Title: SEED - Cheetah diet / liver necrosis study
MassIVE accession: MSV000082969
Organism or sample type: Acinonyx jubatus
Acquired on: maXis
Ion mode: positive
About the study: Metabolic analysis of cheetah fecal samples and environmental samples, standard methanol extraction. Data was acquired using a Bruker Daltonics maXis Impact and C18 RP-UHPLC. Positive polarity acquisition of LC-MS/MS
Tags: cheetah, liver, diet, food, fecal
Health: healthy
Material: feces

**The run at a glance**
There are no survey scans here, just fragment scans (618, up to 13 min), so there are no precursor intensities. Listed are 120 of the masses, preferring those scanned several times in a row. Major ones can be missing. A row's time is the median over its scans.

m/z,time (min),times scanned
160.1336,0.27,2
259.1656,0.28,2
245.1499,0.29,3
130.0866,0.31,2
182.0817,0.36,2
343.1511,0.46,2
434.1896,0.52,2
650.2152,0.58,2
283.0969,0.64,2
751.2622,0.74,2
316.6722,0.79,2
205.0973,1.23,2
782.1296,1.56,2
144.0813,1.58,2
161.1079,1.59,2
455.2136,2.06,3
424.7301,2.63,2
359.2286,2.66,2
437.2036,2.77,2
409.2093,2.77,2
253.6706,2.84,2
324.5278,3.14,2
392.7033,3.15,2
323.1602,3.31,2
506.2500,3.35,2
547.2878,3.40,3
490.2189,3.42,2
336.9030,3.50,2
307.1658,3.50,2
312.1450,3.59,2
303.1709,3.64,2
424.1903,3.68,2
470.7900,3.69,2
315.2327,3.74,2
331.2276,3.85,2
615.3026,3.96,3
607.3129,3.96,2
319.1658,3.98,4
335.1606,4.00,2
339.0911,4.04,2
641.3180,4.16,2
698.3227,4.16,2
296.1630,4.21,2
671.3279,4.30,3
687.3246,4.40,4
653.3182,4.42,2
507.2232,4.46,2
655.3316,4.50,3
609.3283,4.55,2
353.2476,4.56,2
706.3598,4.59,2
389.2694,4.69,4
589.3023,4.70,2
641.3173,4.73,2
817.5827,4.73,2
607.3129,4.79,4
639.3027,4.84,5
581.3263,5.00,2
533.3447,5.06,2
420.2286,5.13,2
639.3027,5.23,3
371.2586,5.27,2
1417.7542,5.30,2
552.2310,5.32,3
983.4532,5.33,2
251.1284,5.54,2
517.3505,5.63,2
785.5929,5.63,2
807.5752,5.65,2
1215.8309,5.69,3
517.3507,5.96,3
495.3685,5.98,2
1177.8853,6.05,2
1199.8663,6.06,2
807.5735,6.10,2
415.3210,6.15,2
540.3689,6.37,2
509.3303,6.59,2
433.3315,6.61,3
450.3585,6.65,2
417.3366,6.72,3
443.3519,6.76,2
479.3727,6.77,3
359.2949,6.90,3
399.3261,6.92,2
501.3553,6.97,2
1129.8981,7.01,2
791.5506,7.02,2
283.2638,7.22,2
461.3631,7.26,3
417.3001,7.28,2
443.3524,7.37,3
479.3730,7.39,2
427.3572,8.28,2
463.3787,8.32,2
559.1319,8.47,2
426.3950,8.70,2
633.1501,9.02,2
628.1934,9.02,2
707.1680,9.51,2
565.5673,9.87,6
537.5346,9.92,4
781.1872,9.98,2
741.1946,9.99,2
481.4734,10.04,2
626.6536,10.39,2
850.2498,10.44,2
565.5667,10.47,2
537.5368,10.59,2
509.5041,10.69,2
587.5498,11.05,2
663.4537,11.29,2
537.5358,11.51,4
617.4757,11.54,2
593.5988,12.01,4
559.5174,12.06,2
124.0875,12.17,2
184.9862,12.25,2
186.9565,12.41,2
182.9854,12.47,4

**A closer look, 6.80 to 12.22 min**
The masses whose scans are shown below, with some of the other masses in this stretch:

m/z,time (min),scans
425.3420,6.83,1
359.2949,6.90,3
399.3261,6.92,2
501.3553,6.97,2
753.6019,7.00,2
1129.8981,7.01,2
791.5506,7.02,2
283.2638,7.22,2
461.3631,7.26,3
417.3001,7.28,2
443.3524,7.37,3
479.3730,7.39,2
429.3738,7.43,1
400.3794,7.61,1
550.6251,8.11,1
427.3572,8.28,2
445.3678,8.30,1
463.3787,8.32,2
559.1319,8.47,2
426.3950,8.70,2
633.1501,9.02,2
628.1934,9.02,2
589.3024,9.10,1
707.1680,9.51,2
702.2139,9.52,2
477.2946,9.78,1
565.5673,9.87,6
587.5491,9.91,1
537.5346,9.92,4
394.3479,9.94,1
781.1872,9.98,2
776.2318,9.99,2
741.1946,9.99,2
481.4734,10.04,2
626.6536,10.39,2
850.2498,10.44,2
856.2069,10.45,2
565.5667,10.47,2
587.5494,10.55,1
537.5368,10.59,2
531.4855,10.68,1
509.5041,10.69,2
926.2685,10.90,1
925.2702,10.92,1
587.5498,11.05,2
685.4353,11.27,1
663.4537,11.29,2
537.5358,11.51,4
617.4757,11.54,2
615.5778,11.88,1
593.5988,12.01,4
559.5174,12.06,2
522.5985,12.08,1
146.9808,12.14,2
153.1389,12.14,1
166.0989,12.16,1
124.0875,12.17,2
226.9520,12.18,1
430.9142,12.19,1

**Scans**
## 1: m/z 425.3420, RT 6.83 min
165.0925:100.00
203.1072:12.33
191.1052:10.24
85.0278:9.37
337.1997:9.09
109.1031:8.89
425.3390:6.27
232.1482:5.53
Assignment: Composition C29H45O2+; not identified further. This ion alone may not settle the call.
Annotated peaks: 425.3390: C29H45O2+ (precursor); 203.1072: C13H15O2+; 165.0925: C10H13O2+; 85.0278: C4H5O2+

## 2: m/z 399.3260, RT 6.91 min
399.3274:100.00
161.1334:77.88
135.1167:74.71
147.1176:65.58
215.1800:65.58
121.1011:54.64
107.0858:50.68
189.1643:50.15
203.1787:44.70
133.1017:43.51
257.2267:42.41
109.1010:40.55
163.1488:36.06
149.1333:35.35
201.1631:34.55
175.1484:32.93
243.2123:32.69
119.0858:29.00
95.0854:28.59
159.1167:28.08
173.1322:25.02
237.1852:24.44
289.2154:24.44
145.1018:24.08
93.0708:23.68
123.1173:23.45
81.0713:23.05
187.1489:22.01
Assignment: Level 3: related to the [M+H-H2O]+ ion of 26-Hydroxycholesterol, CC(CO)CCCC(C)C1CCC2C3CC=C4CC(O)CCC4(C)C3CCC12C, with +O -H2 (+13.9793 Da). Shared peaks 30, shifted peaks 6. That gives C27H43O2+. Suggests CH2 oxidized to a carbonyl. The formula is firmer than the structure.
Annotated peaks: 399.3274: C27H43O2+ (precursor); 257.2267: C19H29+; 243.2123: C18H27+; 237.1852: C15H25O2+; 215.1800: C16H23+; 189.1643: C14H21+; 187.1489: C14H19+; 175.1484: C13H19+; 173.1322: C13H17+; 163.1488: C12H19+; 161.1334: C12H17+; 159.1167: C12H15+; 149.1333: C11H17+; 147.1176: C11H15+; 145.1018: C11H13+; 135.1167: C10H15+; 133.1017: C10H13+; 123.1173: C9H15+; 121.1011: C9H13+; 119.0858: C9H11+; 109.1010: C8H13+; 107.0858: C8H11+; 95.0854: C7H11+

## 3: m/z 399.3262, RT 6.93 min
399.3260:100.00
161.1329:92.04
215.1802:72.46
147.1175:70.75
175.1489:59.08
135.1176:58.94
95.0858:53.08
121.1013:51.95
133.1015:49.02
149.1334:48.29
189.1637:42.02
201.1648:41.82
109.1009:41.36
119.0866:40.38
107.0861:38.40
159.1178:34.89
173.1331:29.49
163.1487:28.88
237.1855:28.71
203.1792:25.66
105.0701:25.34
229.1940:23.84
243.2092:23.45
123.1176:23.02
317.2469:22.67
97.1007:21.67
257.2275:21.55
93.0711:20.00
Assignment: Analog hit: 5beta-Cholestane-3alpha,7alpha,26-triol | CC(CO)CCCC(C)C1CCC2C3C(O)CC4CC(O)CCC4(C)C3CCC12C | [M+H-2H2O]+ | delta +13.9793 | +O -H2. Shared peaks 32, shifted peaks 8. That gives C27H43O2+. Suggests CH2 oxidized to a carbonyl.
Annotated peaks: 399.3260: C27H43O2+ (precursor); 257.2275: C19H29+; 237.1855: C15H25O2+; 215.1802: C16H23+; 203.1792: C15H23+; 201.1648: C15H21+; 189.1637: C14H21+; 175.1489: C13H19+; 173.1331: C13H17+; 163.1487: C12H19+; 161.1329: C12H17+; 159.1178: C12H15+; 149.1334: C11H17+; 147.1175: C11H15+; 135.1176: C10H15+; 133.1015: C10H13+; 123.1176: C9H15+; 121.1013: C9H13+; 119.0866: C9H11+; 109.1009: C8H13+; 107.0861: C8H11+; 105.0701: C8H9+; 95.0858: C7H11+

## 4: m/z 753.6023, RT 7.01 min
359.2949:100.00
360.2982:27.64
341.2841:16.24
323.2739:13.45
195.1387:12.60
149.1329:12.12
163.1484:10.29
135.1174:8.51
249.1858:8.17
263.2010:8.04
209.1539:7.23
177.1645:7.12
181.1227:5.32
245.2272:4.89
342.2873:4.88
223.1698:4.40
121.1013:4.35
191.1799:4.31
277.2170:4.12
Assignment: Composition C48H81O6+; not identified further.
Annotated peaks: 359.2949: C24H39O2+; 341.2841: C24H37O+; 323.2739: C24H35+; 277.2170: C18H29O2+; 263.2010: C17H27O2+; 249.1858: C16H25O2+; 245.2272: C18H29+; 223.1698: C14H23O2+; 209.1539: C13H21O2+; 195.1387: C12H19O2+; 191.1799: C14H23+; 181.1227: C11H17O2+; 177.1645: C13H21+; 163.1484: C12H19+; 149.1329: C11H17+; 135.1174: C10H15+; 121.1013: C9H13+

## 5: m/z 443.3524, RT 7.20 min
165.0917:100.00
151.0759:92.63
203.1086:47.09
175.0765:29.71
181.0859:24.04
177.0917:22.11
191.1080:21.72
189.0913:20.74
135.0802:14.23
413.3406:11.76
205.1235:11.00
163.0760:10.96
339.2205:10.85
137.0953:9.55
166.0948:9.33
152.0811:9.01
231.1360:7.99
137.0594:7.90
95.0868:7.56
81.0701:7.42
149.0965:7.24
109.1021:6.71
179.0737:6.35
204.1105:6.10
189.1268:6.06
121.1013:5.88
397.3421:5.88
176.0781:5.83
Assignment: Composition C29H47O3+; not identified further. Likely class: Prenol lipids.
Annotated peaks: 205.1235: C13H17O2+; 191.1080: C12H15O2+; 189.0913: C12H13O2+; 181.0859: C10H13O3+; 177.0917: C11H13O2+; 175.0765: C11H11O2+; 165.0917: C10H13O2+; 163.0760: C10H11O2+; 151.0759: C9H11O2+; 149.0965: C10H13O+; 137.0594: C8H9O2+; 135.0802: C9H11O+; 121.1013: C9H13+; 109.1021: C8H13+; 95.0868: C7H11+; 81.0701: C6H9+

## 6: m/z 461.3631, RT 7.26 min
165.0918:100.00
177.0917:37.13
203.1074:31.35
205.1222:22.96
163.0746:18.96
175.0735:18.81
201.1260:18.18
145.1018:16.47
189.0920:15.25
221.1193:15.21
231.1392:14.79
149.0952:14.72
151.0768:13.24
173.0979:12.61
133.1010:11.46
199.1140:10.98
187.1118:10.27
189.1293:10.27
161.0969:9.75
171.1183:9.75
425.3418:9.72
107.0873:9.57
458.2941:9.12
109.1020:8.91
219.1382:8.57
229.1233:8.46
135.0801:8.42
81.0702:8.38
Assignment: Composition C29H49O4+; not identified further.
Ranked candidates for C29H48O4 [M+H]+: 13'-carboxy-alpha-tocopherol, Cc1c(C)c2c(c(C)c1O)CCC(C)(CCCC(C)CCCC(C)CCCC(C)C(=O)O)O2 (0.17); Cc1c(O)cc2c(c1C)OC(C)(CCCC(C)C(CCC(C)CCCC(C)C)C(=O)O)CC2 (0.07); none of these (0.76)
Annotated peaks: 425.3418: C29H45O2+; 231.1392: C15H19O2+; 229.1233: C15H17O2+; 219.1382: C14H19O2+; 205.1222: C13H17O2+; 203.1074: C13H15O2+; 189.0920: C12H13O2+; 187.1118: C13H15O+; 177.0917: C11H13O2+; 171.1183: C13H15+; 165.0918: C10H13O2+; 161.0969: C11H13O+; 151.0768: C9H11O2+; 145.1018: C11H13+; 135.0801: C9H11O+; 133.1010: C10H13+; 109.1020: C8H13+; 81.0702: C6H9+

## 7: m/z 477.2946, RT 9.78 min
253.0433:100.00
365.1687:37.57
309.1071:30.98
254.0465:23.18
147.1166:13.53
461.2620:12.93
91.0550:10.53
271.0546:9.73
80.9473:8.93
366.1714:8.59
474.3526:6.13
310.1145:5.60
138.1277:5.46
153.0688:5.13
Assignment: Small ions: 138.1277 C9H16N+, 91.0550 C7H7+. Formula: undetermined. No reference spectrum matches.

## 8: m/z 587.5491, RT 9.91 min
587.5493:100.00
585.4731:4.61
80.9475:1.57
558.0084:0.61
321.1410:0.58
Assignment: Composition C36H72N2NaO2+; not identified further. This ion alone may not settle the call.

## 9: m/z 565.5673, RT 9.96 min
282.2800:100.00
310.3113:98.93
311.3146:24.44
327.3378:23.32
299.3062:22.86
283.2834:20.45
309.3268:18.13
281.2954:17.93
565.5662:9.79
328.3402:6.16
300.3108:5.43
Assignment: Likely N-[2-(hexadecanoylamino)ethyl]octadecanamide, CCCCCCCCCCCCCCCCCC(=O)NCCNC(=O)CCCCCCCCCCCCCCC or a close isomer (C36H72N2O2, [M+H]+).
Annotated peaks: 565.5662: C36H73N2O2+ (precursor); 327.3378: C20H43N2O+; 310.3113: C20H40NO+; 309.3268: C20H41N2+; 299.3062: C18H39N2O+; 282.2800: C18H36NO+; 281.2954: C18H37N2+

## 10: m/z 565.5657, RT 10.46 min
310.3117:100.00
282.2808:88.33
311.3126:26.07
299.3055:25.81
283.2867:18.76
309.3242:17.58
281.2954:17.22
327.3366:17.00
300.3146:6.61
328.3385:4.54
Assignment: Likely N-[2-(hexadecanoylamino)ethyl]octadecanamide, CCCCCCCCCCCCCCCCCC(=O)NCCNC(=O)CCCCCCCCCCCCCCC or a close isomer (C36H72N2O2, [M+H]+). Likely class: Fatty Acyls.
Annotated peaks: 310.3117: C20H40NO+; 299.3055: C18H39N2O+; 282.2808: C18H36NO+; 281.2954: C18H37N2+

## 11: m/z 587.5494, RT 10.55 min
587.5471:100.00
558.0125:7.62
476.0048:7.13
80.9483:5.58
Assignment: Elutes with scan 10, and the two masses fit one molecule, C36H72N2O2, as [M+H]+ there and [M+Na]+ here. Without that clue: Likely inorganic or metal-containing ion. This scan alone may not settle the call.

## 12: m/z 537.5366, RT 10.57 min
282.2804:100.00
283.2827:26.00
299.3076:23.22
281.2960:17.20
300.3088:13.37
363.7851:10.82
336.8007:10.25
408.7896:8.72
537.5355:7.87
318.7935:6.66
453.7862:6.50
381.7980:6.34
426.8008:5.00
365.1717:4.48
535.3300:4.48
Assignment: Tentatively N-[2-(hexadecanoylamino)ethyl]hexadecanamide, CCCCCCCCCCCCCCCC(=O)NCCNC(=O)CCCCCCCCCCCCCCC or a related isomer (C34H68N2O2, [M+H]+).
Annotated peaks: 537.5355: C34H69N2O2+ (precursor); 299.3076: C18H39N2O+; 282.2804: C18H36NO+; 281.2960: C18H37N2+

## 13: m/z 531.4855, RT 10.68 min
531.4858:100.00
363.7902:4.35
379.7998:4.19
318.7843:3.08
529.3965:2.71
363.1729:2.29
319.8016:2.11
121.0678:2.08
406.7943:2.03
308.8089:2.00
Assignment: Composition C32H64N2NaO2+; not identified further. This ion alone may not settle the call.

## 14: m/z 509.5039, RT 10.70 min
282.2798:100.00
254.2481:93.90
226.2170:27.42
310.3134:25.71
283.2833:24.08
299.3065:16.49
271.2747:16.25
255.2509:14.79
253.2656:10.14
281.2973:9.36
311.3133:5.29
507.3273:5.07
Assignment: Tentatively N-[2-(tetradecanoylamino)ethyl]hexadecanamide, CCCCCCCCCCCCCCCC(=O)NCCNC(=O)CCCCCCCCCCCCC or a related isomer (C32H64N2O2, [M+H]+). Likely class: Fatty Acyls.
Annotated peaks: 299.3065: C18H39N2O+; 282.2798: C18H36NO+; 281.2973: C18H37N2+; 271.2747: C16H35N2O+; 254.2481: C16H32NO+; 253.2656: C16H33N2+; 226.2170: C14H28NO+

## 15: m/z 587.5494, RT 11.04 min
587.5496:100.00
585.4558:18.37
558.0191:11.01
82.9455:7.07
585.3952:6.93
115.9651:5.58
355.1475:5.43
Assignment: Composition C36H72N2NaO2+; not identified further. This ion alone may not settle the call.

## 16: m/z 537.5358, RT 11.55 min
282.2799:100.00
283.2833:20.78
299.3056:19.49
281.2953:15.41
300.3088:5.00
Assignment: Tentatively N-[2-(hexadecanoylamino)ethyl]hexadecanamide, CCCCCCCCCCCCCCCC(=O)NCCNC(=O)CCCCCCCCCCCCCCC or a related isomer (C34H68N2O2, [M+H]+).
Annotated peaks: 299.3056: C18H39N2O+; 282.2799: C18H36NO+; 281.2953: C18H37N2+

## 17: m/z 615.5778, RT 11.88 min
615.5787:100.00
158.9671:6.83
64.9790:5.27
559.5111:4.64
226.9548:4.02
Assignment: Likely inorganic or metal-containing ion.

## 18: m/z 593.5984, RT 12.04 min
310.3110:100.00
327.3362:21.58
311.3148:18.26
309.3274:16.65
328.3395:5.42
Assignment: Tentative composition C38H77N2O2+. The call may need more than this one scan.
Ranked candidates for C38H76N2O2 [M+H]+: CCCCCCCCCCCCCCCCCC(=O)NCCNC(=O)CCCCCCCCCCCCCCCCC (0.52); N-(2-aminoethyl)-N-octadecanoyloctadecanamide, CCCCCCCCCCCCCCCCCC(=O)N(CCN)C(=O)CCCCCCCCCCCCCCCCC (0.03); none of these (0.45)
Annotated peaks: 310.3110: C20H40NO+; 309.3274: C20H41N2+

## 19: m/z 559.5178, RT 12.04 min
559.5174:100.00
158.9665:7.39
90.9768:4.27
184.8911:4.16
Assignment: Likely inorganic or metal-containing ion. This scan alone may not settle the call.

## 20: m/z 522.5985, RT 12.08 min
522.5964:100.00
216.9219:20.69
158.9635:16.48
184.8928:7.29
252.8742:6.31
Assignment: Tentative composition C36H76N+.

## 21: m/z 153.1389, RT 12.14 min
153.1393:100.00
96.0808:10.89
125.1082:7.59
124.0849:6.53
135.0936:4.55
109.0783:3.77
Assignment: Composition C9H17N2+; not identified further. Likely class: Azepanes.
Annotated peaks: 153.1393: C9H17N2+ (precursor); 125.1082: C7H13N2+; 96.0808: C6H10N+

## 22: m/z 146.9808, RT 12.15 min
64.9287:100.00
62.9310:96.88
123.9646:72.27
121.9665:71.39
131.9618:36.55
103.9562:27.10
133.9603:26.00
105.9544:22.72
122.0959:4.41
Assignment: Likely inorganic or metal-containing ion.

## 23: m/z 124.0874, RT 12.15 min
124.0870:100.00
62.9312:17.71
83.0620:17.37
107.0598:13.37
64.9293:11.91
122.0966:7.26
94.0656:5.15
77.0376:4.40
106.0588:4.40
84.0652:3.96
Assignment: Tentative composition C6H10N3+. This scan alone may not settle the call.

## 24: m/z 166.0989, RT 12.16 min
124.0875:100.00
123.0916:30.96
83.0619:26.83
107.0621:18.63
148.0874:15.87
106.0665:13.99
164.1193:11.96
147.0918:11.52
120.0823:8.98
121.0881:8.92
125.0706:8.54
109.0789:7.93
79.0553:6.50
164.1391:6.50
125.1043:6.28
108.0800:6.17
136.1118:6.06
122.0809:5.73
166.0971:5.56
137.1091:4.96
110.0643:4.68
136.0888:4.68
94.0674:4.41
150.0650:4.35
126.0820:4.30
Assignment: Mass differences fit C2H2O to 124.0875. Small ions: 148.0874 C8H10N3+, 124.0875 C6H10N3+, 123.0916 C7H11N2+. Formula: undetermined. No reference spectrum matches.

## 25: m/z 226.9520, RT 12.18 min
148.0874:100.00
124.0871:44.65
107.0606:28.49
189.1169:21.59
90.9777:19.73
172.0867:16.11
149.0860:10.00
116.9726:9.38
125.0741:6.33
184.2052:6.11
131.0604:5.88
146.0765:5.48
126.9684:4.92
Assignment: Likely salt cluster ion. This scan alone may not settle the call.

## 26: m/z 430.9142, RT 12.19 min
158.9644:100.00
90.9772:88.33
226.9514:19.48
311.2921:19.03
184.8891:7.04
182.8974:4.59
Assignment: Likely salt cluster ion.

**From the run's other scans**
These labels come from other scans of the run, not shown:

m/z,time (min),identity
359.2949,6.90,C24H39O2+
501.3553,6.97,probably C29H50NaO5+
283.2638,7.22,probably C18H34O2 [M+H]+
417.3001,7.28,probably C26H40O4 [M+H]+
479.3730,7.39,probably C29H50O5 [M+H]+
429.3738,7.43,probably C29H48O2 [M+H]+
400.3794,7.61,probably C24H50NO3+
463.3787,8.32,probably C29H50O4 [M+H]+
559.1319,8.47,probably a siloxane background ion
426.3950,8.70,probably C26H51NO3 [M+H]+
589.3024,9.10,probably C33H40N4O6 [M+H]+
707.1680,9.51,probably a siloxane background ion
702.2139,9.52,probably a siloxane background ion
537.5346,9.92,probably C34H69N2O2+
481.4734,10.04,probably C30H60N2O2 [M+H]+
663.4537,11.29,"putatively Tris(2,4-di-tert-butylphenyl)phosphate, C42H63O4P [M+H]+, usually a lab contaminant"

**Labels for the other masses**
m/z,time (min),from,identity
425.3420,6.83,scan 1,probably C29H45O2+
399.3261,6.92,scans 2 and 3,C27H43O2+
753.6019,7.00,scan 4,C48H81O6+
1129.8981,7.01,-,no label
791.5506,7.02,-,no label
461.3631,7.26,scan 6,C29H49O4+
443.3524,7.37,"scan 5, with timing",probably [M+H-2H2O]+ of the molecule that gives 479.3730 (C29H50O5)
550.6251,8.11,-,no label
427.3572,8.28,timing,probably [M+H-2H2O]+ of the molecule that gives 463.3787 (C29H50O4)
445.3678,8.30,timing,probably [M+H-H2O]+ of the molecule that gives 463.3787 (C29H50O4)
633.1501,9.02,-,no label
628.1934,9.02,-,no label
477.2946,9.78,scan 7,no label
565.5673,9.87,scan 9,"likely N-[2-(hexadecanoylamino)ethyl]octadecanamide or an isomer, C36H72N2O2 [M+H]+, usually a lab contaminant"
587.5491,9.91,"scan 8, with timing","probably [M+Na]+ of the molecule that gives 565.5673 (likely N-[2-(hexadecanoylamino)ethyl]octadecanamide or an isomer), usually a lab contaminant"
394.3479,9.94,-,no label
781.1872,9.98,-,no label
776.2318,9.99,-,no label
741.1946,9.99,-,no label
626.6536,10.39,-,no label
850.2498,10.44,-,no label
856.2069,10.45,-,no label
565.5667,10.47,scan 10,"likely N-[2-(hexadecanoylamino)ethyl]octadecanamide or an isomer, C36H72N2O2 [M+H]+, usually a lab contaminant"
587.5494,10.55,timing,"probably [M+Na]+ of the molecule that gives 565.5667 (likely N-[2-(hexadecanoylamino)ethyl]octadecanamide or an isomer), usually a lab contaminant"
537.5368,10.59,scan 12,"tentatively N-[2-(hexadecanoylamino)ethyl]hexadecanamide or an isomer, C34H68N2O2 [M+H]+, usually a lab contaminant"
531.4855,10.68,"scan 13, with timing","probably [M+Na]+ of the molecule that gives 509.5041 (C32H64N2O2), usually a lab contaminant"
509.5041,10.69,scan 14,"tentatively N-[2-(tetradecanoylamino)ethyl]hexadecanamide or an isomer, C32H64N2O2 [M+H]+, usually a lab contaminant"
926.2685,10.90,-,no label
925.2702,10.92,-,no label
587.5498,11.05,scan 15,probably C36H72N2NaO2+
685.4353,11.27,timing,"probably [M+Na]+ of the molecule that gives 663.4537 (putatively Tris(2,4-di-tert-butylphenyl)phosphate), usually a lab contaminant"
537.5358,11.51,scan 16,"tentatively N-[2-(hexadecanoylamino)ethyl]hexadecanamide or an isomer, C34H68N2O2 [M+H]+, usually a lab contaminant"
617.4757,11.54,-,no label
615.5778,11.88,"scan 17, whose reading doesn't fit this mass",no label
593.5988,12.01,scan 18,tentatively C38H77N2O2+
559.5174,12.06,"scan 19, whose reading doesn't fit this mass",no label
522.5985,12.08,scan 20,tentatively C36H76N+
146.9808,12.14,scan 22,probably an inorganic or metal-containing ion
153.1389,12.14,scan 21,C9H17N2+
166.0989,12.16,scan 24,no label
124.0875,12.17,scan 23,tentatively C6H10N3+
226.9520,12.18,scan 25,probably a salt cluster ion
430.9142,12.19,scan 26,probably a salt cluster ion

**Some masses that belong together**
- At 7.39 min, 2 masses probably come from one molecule, C29H50O5: 479.3730 [M+H]+ and 443.3524 [M+H-2H2O]+.
- At 8.32 min, 3 masses probably come from one molecule, C29H50O4: 463.3787 [M+H]+, 445.3678 [M+H-H2O]+ and 427.3572 [M+H-2H2O]+.
- At 9.87 min, 2 masses probably come from one molecule, likely N-[2-(hexadecanoylamino)ethyl]octadecanamide or an isomer (C36H72N2O2), usually a lab contaminant: 565.5673 [M+H]+ and 587.5491 [M+Na]+.
- At 10.47 min, 2 masses probably come from one molecule, likely N-[2-(hexadecanoylamino)ethyl]octadecanamide or an isomer (C36H72N2O2), usually a lab contaminant: 565.5667 [M+H]+ and 587.5494 [M+Na]+.
- At 10.69 min, 2 masses probably come from one molecule, tentatively N-[2-(tetradecanoylamino)ethyl]hexadecanamide or an isomer (C32H64N2O2), usually a lab contaminant: 509.5041 [M+H]+ and 531.4855 [M+Na]+.
- At 11.29 min, 2 masses probably come from one molecule, putatively Tris(2,4-di-tert-butylphenyl)phosphate (C42H63O4P), usually a lab contaminant: 663.4537 [M+H]+ and 685.4353 [M+Na]+.